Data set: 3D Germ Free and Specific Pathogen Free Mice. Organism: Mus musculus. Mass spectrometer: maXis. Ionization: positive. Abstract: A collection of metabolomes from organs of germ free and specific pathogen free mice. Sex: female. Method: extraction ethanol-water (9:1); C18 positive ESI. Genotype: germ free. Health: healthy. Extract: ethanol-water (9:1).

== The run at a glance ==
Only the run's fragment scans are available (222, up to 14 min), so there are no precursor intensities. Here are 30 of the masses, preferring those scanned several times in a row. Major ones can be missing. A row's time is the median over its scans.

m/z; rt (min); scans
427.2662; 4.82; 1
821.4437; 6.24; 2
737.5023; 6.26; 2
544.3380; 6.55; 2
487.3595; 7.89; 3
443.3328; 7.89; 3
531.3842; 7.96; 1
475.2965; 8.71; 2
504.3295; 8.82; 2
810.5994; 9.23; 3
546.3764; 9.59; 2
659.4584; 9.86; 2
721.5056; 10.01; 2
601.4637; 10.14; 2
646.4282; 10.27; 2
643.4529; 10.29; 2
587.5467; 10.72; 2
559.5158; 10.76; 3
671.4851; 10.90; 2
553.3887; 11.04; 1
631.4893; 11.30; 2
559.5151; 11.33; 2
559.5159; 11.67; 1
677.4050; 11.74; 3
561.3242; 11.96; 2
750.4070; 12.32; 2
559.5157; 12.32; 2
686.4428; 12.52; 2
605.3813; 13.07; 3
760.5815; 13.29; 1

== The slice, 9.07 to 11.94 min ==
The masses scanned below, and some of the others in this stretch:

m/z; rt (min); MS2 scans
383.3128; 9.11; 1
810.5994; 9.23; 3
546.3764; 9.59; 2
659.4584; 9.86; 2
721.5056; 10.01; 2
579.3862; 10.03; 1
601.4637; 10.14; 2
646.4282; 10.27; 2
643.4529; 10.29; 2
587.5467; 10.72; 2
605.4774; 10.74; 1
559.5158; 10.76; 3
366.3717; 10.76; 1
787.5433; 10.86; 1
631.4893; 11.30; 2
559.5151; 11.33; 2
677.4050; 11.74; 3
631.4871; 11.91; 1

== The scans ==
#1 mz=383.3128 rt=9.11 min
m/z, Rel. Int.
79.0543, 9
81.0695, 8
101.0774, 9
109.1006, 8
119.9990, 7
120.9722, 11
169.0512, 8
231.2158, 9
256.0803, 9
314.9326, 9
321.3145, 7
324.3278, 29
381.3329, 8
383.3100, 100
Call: Low-mass fragments fit 109.1006 C8H13+, 81.0695 C6H9+, 79.0543 C6H7+.

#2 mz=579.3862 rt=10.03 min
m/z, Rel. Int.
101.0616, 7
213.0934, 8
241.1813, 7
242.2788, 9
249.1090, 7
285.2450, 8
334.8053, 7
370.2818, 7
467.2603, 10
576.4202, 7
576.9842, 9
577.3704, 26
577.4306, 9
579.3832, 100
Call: Unknown.

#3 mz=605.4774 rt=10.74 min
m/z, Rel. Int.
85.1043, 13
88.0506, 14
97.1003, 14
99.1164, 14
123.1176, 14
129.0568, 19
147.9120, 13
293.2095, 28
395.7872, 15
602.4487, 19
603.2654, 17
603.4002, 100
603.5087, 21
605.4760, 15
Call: Best ion formula, uncertain: C37H65O6+. Some main peaks are unassigned, so the spectrum may be mixed.

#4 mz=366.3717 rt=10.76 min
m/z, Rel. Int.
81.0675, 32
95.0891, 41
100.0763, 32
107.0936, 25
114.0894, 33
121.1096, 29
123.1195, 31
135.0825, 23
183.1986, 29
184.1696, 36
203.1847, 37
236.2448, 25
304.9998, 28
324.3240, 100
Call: Best ion formula, uncertain: C24H48NO+. This scan alone may not settle the call. Some main peaks are unassigned, so the spectrum may be mixed.

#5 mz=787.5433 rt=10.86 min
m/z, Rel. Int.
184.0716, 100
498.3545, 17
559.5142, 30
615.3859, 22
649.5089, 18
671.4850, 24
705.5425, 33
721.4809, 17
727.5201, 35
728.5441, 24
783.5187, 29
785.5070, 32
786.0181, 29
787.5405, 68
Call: Neutral losses: C2H4O2 to 727.5201.

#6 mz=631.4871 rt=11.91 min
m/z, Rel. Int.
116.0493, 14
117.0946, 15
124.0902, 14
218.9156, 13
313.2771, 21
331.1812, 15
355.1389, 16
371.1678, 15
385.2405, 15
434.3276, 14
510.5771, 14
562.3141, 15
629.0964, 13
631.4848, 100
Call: Best ion formula, uncertain: C34H67N2O8+. This spectrum alone may not be enough to confirm it.

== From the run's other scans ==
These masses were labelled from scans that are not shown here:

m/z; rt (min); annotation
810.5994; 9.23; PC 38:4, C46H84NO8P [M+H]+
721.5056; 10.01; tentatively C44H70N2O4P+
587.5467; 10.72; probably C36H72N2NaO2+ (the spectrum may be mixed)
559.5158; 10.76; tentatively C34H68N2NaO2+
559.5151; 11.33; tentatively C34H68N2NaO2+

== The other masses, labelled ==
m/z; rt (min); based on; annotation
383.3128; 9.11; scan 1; unknown
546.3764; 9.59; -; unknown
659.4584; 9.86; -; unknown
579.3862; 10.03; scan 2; unknown
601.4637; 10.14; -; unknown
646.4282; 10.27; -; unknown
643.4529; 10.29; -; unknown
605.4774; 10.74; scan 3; tentatively C37H65O6+ (the spectrum may be mixed)
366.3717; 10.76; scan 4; tentatively C24H48NO+ (the spectrum may be mixed)
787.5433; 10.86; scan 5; unknown
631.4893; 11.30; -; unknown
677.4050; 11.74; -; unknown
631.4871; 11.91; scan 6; tentatively C34H67N2O8+